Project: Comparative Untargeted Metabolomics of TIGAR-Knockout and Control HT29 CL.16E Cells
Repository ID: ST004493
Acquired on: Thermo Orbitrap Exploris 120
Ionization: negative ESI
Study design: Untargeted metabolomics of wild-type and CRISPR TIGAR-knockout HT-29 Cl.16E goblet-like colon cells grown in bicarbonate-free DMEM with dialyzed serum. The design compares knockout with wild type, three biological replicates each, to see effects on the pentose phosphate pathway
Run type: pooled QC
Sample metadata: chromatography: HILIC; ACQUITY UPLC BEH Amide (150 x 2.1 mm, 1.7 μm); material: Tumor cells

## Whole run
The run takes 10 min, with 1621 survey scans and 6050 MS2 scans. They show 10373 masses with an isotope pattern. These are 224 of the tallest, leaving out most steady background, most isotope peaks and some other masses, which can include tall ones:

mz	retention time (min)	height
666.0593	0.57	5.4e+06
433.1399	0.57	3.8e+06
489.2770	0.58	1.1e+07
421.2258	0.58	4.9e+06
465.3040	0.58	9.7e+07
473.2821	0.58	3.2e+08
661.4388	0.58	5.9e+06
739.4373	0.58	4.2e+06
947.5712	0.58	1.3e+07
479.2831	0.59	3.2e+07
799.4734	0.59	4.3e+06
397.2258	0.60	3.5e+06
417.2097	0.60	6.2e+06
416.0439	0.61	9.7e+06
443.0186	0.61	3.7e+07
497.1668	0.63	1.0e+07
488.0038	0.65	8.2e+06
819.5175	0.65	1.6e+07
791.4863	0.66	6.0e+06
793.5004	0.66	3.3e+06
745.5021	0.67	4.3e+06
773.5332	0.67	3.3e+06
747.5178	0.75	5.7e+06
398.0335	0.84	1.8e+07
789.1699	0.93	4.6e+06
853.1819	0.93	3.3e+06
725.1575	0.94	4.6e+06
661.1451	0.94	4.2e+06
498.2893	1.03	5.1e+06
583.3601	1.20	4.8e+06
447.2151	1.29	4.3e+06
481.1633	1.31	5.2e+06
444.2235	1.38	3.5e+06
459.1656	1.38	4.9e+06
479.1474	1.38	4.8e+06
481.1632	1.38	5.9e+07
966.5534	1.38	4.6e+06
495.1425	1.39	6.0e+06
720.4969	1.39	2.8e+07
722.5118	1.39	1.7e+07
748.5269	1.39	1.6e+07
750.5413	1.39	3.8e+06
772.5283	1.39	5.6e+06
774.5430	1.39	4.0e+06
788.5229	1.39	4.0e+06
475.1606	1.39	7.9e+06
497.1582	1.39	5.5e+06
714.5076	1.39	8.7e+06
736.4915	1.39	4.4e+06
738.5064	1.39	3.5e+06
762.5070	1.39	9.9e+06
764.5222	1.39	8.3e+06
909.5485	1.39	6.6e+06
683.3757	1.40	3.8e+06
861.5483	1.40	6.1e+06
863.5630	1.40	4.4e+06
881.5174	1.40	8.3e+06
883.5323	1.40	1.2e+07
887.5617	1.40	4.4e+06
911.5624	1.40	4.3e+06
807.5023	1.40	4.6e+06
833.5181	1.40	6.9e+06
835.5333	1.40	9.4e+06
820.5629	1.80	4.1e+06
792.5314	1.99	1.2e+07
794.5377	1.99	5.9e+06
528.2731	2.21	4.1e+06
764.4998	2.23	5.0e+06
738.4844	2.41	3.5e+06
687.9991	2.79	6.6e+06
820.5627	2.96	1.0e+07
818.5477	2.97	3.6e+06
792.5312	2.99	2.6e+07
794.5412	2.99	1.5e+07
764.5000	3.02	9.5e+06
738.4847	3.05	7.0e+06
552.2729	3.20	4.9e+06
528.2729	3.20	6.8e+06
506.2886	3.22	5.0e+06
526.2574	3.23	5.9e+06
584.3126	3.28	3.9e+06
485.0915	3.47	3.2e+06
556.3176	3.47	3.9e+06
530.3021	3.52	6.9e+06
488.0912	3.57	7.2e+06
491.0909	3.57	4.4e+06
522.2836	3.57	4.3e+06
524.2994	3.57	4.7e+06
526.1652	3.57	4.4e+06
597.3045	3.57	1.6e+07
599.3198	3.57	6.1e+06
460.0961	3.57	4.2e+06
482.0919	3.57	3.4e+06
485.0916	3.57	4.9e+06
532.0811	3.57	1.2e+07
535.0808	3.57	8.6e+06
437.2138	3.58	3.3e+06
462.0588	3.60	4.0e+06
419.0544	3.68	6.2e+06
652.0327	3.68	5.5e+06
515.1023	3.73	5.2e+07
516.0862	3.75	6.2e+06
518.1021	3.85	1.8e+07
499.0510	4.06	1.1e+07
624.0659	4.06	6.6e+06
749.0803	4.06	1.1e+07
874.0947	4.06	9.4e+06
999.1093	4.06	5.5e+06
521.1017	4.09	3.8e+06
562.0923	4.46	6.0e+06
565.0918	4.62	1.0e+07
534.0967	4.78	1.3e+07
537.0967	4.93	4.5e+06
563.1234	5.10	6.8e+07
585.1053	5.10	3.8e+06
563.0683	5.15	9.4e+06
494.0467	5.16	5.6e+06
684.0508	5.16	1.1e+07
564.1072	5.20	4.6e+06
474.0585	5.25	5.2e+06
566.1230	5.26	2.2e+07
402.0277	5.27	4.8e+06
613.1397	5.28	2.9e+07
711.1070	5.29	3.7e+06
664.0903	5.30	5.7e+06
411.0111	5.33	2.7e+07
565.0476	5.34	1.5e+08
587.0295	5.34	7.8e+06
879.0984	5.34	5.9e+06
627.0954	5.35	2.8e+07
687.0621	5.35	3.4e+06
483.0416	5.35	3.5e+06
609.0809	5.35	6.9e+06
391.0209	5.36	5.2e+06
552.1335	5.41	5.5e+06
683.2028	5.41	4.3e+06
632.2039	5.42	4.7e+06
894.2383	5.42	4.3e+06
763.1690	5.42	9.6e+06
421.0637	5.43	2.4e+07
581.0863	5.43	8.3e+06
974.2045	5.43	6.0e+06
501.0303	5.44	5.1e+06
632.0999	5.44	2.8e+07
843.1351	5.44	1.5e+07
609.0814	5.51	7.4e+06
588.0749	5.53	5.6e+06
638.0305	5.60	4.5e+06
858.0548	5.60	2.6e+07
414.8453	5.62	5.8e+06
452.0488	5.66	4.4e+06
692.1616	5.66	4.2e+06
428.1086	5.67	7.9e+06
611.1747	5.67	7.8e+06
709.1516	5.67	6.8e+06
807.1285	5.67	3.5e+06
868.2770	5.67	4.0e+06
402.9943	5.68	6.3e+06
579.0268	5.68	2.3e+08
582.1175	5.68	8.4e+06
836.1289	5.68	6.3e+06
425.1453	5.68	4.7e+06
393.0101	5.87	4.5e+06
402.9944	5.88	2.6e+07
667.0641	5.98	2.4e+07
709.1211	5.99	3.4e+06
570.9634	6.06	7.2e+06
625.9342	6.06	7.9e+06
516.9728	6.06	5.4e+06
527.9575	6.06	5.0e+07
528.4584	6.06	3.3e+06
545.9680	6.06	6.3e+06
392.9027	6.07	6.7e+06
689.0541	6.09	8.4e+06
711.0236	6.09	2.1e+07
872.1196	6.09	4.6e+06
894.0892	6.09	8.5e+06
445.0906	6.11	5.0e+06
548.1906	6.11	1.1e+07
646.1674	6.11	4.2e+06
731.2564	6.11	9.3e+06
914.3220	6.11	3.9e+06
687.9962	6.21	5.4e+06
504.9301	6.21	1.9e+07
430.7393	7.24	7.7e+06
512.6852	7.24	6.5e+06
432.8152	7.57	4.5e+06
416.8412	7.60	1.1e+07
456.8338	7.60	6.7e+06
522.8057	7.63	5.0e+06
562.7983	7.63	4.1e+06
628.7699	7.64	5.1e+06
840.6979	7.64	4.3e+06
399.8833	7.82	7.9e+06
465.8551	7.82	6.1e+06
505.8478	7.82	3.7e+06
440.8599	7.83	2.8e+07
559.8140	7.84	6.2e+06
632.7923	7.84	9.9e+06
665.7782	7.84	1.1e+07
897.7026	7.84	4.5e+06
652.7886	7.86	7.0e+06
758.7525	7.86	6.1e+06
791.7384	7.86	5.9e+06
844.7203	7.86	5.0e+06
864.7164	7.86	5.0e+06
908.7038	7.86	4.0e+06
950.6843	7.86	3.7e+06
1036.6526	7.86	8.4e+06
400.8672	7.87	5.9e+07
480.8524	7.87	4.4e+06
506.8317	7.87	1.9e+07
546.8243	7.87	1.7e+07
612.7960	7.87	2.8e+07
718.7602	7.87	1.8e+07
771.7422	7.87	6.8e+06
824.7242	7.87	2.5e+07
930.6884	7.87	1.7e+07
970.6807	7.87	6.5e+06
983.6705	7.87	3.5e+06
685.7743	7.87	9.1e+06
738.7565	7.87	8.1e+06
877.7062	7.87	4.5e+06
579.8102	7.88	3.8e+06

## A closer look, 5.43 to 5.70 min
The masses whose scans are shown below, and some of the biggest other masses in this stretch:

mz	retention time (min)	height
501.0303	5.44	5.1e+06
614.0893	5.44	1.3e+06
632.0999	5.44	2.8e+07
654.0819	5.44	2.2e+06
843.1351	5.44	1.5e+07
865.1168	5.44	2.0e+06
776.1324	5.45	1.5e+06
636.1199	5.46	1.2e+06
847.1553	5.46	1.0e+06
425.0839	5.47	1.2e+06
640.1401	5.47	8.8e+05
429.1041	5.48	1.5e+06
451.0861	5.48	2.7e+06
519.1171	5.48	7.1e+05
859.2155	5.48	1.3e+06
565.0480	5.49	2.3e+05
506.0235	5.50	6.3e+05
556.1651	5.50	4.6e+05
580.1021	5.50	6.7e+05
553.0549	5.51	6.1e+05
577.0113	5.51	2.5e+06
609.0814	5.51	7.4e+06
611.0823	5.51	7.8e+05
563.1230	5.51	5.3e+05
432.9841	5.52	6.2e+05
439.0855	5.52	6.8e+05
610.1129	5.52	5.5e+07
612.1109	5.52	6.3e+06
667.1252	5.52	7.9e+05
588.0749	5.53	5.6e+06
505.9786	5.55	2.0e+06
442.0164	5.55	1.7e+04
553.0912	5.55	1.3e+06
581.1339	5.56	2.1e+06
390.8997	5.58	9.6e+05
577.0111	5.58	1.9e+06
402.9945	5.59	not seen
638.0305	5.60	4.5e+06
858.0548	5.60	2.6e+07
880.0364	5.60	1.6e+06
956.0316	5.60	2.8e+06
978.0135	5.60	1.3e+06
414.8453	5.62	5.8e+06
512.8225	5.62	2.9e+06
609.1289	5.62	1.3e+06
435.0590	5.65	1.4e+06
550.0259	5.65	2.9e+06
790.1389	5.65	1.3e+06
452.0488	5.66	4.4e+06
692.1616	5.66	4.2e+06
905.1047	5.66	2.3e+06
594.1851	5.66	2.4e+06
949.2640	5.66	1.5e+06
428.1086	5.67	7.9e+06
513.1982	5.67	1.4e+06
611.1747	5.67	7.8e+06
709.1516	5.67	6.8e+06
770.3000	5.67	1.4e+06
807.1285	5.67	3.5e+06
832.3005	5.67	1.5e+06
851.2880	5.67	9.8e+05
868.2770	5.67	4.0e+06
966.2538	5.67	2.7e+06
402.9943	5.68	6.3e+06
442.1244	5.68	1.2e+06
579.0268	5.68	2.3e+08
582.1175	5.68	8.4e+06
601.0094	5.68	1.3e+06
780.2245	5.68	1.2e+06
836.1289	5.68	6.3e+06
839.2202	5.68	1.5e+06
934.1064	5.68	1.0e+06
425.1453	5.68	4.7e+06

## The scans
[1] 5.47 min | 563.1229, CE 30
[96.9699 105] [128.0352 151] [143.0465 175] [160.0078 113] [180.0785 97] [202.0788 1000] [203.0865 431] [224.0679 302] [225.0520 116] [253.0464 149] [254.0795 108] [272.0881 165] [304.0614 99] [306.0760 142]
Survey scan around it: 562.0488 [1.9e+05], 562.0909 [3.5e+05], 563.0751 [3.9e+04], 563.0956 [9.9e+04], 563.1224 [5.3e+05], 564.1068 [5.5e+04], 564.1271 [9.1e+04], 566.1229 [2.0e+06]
No formula scored well. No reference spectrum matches.

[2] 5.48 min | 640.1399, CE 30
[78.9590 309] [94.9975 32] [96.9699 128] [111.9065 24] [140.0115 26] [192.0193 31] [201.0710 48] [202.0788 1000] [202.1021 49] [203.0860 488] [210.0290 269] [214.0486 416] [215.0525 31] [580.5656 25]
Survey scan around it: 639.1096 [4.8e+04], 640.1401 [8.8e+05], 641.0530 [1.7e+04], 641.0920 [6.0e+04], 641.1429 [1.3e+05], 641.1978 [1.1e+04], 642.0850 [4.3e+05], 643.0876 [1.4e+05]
Candidate ion formulas, none certain: C22H31N3O17P-, score 0.12. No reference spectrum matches.

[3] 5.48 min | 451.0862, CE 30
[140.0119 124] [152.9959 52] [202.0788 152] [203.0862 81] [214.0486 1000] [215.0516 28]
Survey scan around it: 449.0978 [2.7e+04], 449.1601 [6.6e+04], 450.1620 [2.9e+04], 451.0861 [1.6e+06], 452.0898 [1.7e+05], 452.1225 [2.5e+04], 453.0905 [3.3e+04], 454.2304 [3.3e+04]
Ion formula probably C10H26N2NaO12P2-. Another ion of the same compound would help confirm this.

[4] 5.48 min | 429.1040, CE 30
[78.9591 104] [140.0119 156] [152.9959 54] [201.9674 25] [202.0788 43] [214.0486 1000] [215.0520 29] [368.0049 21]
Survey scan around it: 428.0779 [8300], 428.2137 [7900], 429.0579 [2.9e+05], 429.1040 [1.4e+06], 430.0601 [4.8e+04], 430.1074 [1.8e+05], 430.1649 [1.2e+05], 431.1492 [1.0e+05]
Ion formula probably C10H27N2O12P2-.

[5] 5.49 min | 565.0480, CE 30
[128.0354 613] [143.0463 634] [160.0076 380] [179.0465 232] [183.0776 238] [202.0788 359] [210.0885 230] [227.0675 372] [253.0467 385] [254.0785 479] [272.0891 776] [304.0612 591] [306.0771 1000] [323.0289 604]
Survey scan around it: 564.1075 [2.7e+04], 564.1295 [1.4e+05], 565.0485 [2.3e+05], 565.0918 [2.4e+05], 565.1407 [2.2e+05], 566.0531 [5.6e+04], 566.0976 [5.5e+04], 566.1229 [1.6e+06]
Likely formula C15H24N2O17P2 ([M-H]-, ion C15H23N2O17P2-). The spectrum may be mixed.
Candidates for C15H24N2O17P2 [M-H]-, with the chance of each: Uridine diphosphate glucose, O=c1nc(O)ccn1C1OC(COP(=O)(O)OP(=O)(O)OC2OC(CO)C(O)C(O)C2O)C(O)C1O, p=0.25; O=CC(O)C(O)C(O)C(CO)OP(=O)(OCC1OC(n2ccc(=O)[nH]c2=O)C(O)C1O)OP(=O)(O)O, p=0.08; O=c1ccn(C2OC(COP(=O)(O)OP(=O)(O)OC3OC(C(O)CO)C(O)C3O)C(O)C2O)c(=O)[nH]1, p=0.07; O=c1ccn(C2OC(COP(=O)(OC3OC(CO)C(O)C(O)C3O)OP(=O)(O)O)C(O)C2O)c(=O)[nH]1, p=0.03; other, p=0.57

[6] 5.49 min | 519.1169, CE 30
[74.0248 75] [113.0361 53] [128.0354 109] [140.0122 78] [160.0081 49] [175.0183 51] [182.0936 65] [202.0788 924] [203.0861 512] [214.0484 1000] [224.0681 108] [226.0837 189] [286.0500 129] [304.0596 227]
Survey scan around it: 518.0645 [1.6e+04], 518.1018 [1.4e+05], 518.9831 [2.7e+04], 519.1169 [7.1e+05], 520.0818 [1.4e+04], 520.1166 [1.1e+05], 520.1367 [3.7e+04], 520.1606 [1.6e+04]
No formula scored well. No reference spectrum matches.

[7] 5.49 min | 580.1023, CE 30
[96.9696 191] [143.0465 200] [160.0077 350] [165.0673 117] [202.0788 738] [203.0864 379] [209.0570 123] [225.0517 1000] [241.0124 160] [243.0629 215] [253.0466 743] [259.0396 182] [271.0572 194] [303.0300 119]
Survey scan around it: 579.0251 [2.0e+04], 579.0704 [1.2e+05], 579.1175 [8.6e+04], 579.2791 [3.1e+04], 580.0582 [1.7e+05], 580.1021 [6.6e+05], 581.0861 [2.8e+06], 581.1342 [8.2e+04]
No formula scored well. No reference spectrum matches.

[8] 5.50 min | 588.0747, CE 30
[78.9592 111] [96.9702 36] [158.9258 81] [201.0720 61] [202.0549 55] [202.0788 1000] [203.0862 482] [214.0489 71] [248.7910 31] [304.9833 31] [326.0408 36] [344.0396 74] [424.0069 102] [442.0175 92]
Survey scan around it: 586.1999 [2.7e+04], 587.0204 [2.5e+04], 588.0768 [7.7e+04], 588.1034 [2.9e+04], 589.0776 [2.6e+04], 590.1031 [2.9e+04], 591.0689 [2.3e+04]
Peaks explained: 442.0175 C10H14N5O11P2-, 424.0069 C10H12N5O10P2-, 78.9592 O3P-. Tentatively GDP-L-fucose, CC1OC(OP(=O)(O)OP(=O)(O)OCC2OC(n3cnc4c(=O)[nH]c(N)nc43)C(O)C2O)C(O)C(O)C1O or a related isomer (C16H25N5O15P2, [M-H]-). Likely class: Purine nucleotides.

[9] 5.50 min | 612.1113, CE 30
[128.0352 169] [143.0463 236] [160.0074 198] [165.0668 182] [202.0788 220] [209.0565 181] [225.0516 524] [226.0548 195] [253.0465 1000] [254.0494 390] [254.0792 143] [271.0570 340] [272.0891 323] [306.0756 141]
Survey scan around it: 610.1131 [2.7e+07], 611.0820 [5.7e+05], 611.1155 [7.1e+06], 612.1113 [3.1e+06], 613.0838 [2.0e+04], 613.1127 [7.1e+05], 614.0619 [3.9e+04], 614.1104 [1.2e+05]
No formula scored well. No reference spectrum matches.

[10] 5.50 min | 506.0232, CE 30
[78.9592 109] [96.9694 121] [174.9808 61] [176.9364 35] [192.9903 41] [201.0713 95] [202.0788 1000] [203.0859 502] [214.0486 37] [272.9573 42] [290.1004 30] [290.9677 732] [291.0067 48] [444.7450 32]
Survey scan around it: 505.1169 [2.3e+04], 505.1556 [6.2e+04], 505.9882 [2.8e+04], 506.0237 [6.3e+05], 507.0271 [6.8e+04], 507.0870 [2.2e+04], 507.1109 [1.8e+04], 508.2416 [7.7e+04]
No formula scored well. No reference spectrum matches.

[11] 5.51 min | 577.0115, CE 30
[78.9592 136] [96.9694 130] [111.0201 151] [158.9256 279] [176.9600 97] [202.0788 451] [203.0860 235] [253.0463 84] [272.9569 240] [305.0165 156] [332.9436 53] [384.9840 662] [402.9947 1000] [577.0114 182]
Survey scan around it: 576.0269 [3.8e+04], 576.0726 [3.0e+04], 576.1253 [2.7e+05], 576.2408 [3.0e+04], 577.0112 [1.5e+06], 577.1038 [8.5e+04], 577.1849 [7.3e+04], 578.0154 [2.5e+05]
Assigned product ions: 402.9947 C9H13N2O12P2-, 272.9569 C5H7O9P2-. Likely formula C15H20N2O18P2 ([M-H]-, ion C15H19N2O18P2-). Likely class: Pyrimidine nucleotides.
Candidates for C15H20N2O18P2 [M-H]-, with the chance of each: O=C(O)C1OC(OP(=O)(O)OP(=O)(O)OCC2OC(n3ccc(=O)[nH]c3=O)C(O)C2O)C(O)C(O)C1=O (in silico), p=0.15; other, p=0.85

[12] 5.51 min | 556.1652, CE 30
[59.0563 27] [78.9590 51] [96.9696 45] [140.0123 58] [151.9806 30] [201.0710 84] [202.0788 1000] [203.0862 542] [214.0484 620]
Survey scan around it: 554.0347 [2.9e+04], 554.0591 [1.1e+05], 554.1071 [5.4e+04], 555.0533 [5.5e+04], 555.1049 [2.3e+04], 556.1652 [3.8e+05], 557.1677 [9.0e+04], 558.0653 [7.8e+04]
Candidate ion formulas, none certain: C17H35NO17P-, score 0.56. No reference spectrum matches.

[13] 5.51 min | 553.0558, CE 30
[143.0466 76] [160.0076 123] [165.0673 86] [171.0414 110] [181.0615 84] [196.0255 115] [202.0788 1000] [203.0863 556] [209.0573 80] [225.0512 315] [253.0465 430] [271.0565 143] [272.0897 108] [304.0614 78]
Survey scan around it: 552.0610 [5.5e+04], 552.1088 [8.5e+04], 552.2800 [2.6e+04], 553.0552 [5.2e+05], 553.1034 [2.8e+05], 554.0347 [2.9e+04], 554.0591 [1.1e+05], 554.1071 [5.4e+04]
Candidate ion formulas, none certain: C25H17N2O11S-, score 0.54. Top candidate: [M-H]- of C25H18N2O11S. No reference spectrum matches.

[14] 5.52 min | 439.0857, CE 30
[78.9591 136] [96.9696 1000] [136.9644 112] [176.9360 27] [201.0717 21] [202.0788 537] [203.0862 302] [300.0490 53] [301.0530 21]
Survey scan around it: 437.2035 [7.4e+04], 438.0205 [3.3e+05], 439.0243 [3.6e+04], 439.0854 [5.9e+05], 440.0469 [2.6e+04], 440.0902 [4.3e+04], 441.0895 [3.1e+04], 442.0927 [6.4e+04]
Candidate ion formulas, none certain: C13H20N4O11P-, score 0.23. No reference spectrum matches.

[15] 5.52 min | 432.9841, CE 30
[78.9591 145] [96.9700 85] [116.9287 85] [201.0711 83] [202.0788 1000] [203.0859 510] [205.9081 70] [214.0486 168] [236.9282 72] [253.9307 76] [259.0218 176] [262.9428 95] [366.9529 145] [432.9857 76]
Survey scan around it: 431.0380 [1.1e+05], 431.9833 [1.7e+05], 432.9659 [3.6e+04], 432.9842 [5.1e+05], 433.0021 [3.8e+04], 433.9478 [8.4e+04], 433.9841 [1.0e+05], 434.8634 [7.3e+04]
Reads as inorganic or metal-containing ion.

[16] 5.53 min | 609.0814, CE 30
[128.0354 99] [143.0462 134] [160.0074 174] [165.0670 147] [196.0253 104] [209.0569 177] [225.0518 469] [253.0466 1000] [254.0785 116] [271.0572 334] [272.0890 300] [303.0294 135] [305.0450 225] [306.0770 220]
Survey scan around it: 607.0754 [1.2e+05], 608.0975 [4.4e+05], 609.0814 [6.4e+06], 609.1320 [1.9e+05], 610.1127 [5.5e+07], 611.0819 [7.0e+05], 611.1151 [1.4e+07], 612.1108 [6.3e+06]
No formula scored well. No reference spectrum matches.

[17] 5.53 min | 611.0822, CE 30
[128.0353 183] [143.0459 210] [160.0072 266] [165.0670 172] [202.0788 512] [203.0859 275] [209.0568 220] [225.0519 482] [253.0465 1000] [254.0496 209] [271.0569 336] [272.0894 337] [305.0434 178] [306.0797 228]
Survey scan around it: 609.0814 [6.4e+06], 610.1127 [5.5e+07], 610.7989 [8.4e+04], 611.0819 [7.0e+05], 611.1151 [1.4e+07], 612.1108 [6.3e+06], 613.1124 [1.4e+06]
No formula scored well. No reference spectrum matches. The spectrum may be mixed.

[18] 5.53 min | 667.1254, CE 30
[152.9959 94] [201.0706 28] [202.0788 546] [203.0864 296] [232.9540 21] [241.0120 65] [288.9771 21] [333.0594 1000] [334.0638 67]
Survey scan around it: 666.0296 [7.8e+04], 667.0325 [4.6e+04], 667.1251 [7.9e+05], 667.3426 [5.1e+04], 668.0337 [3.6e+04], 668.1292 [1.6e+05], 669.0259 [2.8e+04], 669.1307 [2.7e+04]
Ion formula probably C18H37O22P2-. Another ion of the same compound would help confirm this.

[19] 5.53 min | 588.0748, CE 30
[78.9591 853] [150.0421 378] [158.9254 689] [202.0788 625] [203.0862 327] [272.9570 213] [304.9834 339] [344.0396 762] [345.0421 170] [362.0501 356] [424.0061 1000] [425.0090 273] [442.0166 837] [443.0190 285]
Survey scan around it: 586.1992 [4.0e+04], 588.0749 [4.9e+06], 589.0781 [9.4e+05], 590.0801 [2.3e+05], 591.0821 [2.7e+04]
Fragments: 272.9570 C5H7O9P2-, 150.0421 C5H4N5O-, 78.9591 O3P-. [M-H]- of C16H25N5O15P2. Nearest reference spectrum GDP-L-fucose, CC1OC(OP(=O)(O)OP(=O)(O)OCC2OC(n3cnc4c(=O)[nH]c(N)nc43)C(O)C2O)C(O)C(O)C1O; the fit is partial, so an isomer is as likely. Belongs to Nucleosides, nucleotides, and analogues / Purine nucleotides.

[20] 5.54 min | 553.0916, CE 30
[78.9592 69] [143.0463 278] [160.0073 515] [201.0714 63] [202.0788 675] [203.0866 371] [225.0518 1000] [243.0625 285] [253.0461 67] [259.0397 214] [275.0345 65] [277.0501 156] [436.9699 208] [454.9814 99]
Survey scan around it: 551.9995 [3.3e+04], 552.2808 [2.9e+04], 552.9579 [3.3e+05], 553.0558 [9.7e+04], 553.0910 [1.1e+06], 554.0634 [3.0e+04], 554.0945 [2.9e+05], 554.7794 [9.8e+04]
No formula scored well. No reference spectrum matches.

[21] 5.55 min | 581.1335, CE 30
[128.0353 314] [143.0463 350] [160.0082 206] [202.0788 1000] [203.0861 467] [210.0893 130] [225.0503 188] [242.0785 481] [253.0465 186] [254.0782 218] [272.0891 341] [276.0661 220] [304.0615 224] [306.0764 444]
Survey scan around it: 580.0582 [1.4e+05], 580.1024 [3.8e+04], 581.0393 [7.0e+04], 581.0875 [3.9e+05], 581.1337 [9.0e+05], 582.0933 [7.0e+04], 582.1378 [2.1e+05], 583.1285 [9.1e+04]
No formula scored well. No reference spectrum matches.

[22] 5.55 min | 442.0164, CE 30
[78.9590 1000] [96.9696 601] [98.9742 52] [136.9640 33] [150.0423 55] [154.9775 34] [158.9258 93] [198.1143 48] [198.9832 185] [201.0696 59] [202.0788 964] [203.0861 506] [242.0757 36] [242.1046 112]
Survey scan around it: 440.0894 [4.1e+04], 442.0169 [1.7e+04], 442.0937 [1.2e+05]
Probably not a sample metabolite as such: copper adduct ion, CuC14H19O12-. The spectrum may be mixed.

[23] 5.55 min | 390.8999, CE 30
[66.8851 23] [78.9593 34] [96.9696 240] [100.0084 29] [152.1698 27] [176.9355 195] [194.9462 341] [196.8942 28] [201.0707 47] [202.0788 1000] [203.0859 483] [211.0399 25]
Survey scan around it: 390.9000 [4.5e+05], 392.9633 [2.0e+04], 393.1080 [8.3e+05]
Probably not a sample metabolite as such: salt cluster ion, C4H11O12P2K2-.

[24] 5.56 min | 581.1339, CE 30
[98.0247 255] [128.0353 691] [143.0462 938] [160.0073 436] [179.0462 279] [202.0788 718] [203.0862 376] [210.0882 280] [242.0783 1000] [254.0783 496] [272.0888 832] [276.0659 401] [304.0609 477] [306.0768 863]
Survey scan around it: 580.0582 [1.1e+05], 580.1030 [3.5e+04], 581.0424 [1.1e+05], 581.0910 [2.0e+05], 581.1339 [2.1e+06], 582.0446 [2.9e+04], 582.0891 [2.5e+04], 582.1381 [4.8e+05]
No formula scored well. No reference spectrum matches.

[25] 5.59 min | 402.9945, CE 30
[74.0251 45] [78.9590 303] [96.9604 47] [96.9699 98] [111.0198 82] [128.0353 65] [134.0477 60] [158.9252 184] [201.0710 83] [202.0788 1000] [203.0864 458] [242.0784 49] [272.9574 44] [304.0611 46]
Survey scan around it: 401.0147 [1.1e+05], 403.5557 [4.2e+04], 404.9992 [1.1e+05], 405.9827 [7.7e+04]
Peaks explained: 128.0353 C5H6NO3-, 111.0198 C4H3N2O2-, 96.9699 H2O4P-, 78.9590 O3P-. Ion formula C9H13N2O12P2-; adduct and structure open. Much of the strong signal is not assigned to this ion.

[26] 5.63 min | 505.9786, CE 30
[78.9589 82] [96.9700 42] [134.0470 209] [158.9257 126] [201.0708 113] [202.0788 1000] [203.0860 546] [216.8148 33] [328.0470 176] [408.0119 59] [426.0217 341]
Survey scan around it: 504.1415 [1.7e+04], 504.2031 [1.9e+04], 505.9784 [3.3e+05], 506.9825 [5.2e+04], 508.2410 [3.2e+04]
Mass differences fit SO3 to 426.0217. Fragment formulas: 134.0470 C5H4N5-, 96.9700 H2O4P-, 78.9589 O3P-. Ion formula C10H14N5O13P2S-; adduct and structure open.

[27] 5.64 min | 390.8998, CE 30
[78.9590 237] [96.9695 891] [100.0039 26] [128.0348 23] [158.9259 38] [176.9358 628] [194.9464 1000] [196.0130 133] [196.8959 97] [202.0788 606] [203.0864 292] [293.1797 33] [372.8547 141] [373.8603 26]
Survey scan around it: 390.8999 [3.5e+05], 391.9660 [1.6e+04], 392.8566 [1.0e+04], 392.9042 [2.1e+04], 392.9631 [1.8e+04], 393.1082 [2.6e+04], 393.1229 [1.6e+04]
Reads as inorganic or metal-containing ion.

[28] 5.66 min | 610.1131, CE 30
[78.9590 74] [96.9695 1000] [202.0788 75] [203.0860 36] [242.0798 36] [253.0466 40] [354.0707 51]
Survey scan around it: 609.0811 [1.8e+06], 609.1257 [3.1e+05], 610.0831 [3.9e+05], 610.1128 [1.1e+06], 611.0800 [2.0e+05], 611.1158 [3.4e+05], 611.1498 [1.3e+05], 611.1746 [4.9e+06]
Candidate ion formulas, none certain: C17H29N3O19P-, score 0.17. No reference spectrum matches.

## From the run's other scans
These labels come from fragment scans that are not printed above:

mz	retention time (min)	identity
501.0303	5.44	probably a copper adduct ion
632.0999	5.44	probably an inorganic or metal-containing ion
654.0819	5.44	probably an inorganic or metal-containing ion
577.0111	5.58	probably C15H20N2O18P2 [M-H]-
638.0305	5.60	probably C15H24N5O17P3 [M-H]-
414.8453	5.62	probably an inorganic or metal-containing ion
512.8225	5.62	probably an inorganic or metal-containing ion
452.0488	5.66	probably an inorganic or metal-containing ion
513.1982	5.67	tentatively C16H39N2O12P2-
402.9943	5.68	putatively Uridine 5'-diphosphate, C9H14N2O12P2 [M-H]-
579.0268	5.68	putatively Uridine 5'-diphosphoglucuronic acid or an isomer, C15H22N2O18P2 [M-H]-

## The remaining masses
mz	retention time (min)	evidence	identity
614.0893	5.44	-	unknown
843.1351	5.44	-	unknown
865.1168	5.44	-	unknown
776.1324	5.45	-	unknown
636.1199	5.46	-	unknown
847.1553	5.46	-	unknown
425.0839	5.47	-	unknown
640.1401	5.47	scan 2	unknown
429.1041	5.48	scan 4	tentatively C10H27N2O12P2-
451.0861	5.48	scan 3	tentatively C10H26N2NaO12P2-
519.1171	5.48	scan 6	unknown
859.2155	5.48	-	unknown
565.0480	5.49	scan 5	probably C15H24N2O17P2 [M-H]- (the spectrum may be mixed)
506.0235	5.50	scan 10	unknown
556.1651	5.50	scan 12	unknown
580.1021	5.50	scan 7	unknown
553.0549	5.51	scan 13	unknown
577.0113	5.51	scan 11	probably C15H20N2O18P2 [M-H]-
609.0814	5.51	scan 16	unknown
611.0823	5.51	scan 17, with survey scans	probably an isotope peak of 609.0814
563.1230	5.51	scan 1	unknown
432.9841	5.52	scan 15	probably an inorganic or metal-containing ion
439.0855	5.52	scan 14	unknown
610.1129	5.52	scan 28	unknown
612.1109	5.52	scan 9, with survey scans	probably an isotope peak of 610.1129
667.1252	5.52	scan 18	tentatively C18H37O22P2-
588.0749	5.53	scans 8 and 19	tentatively GDP-L-fucose or an isomer, C16H25N5O15P2 [M-H]-
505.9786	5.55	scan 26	probably C10H14N5O13P2S-
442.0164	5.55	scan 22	probably a copper adduct ion
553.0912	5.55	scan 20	unknown
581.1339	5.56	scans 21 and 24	unknown
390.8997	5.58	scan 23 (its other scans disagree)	probably a salt cluster ion
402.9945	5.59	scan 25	probably C9H13N2O12P2- (the spectrum may be mixed) (not in the survey scan, so doubtful)
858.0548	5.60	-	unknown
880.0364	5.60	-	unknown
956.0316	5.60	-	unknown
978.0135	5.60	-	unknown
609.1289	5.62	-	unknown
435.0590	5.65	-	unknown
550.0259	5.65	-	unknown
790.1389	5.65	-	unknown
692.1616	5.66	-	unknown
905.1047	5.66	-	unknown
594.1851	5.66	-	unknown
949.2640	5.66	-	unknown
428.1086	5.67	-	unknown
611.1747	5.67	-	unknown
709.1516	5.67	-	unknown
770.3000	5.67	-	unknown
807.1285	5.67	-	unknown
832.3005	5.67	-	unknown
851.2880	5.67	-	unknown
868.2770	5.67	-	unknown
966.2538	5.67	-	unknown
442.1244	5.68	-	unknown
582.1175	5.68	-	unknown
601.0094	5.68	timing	probably [M+Na-2H]- of the molecule that gives 579.0268 (putatively Uridine 5'-diphosphoglucuronic acid or an isomer)
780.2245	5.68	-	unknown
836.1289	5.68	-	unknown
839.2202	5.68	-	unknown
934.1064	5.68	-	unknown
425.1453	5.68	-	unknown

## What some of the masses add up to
- At 5.68 min, 2 masses probably come from one molecule, putatively Uridine 5'-diphosphoglucuronic acid or an isomer (C15H22N2O18P2): 579.0268 [M-H]- and 601.0094 [M+Na-2H]-.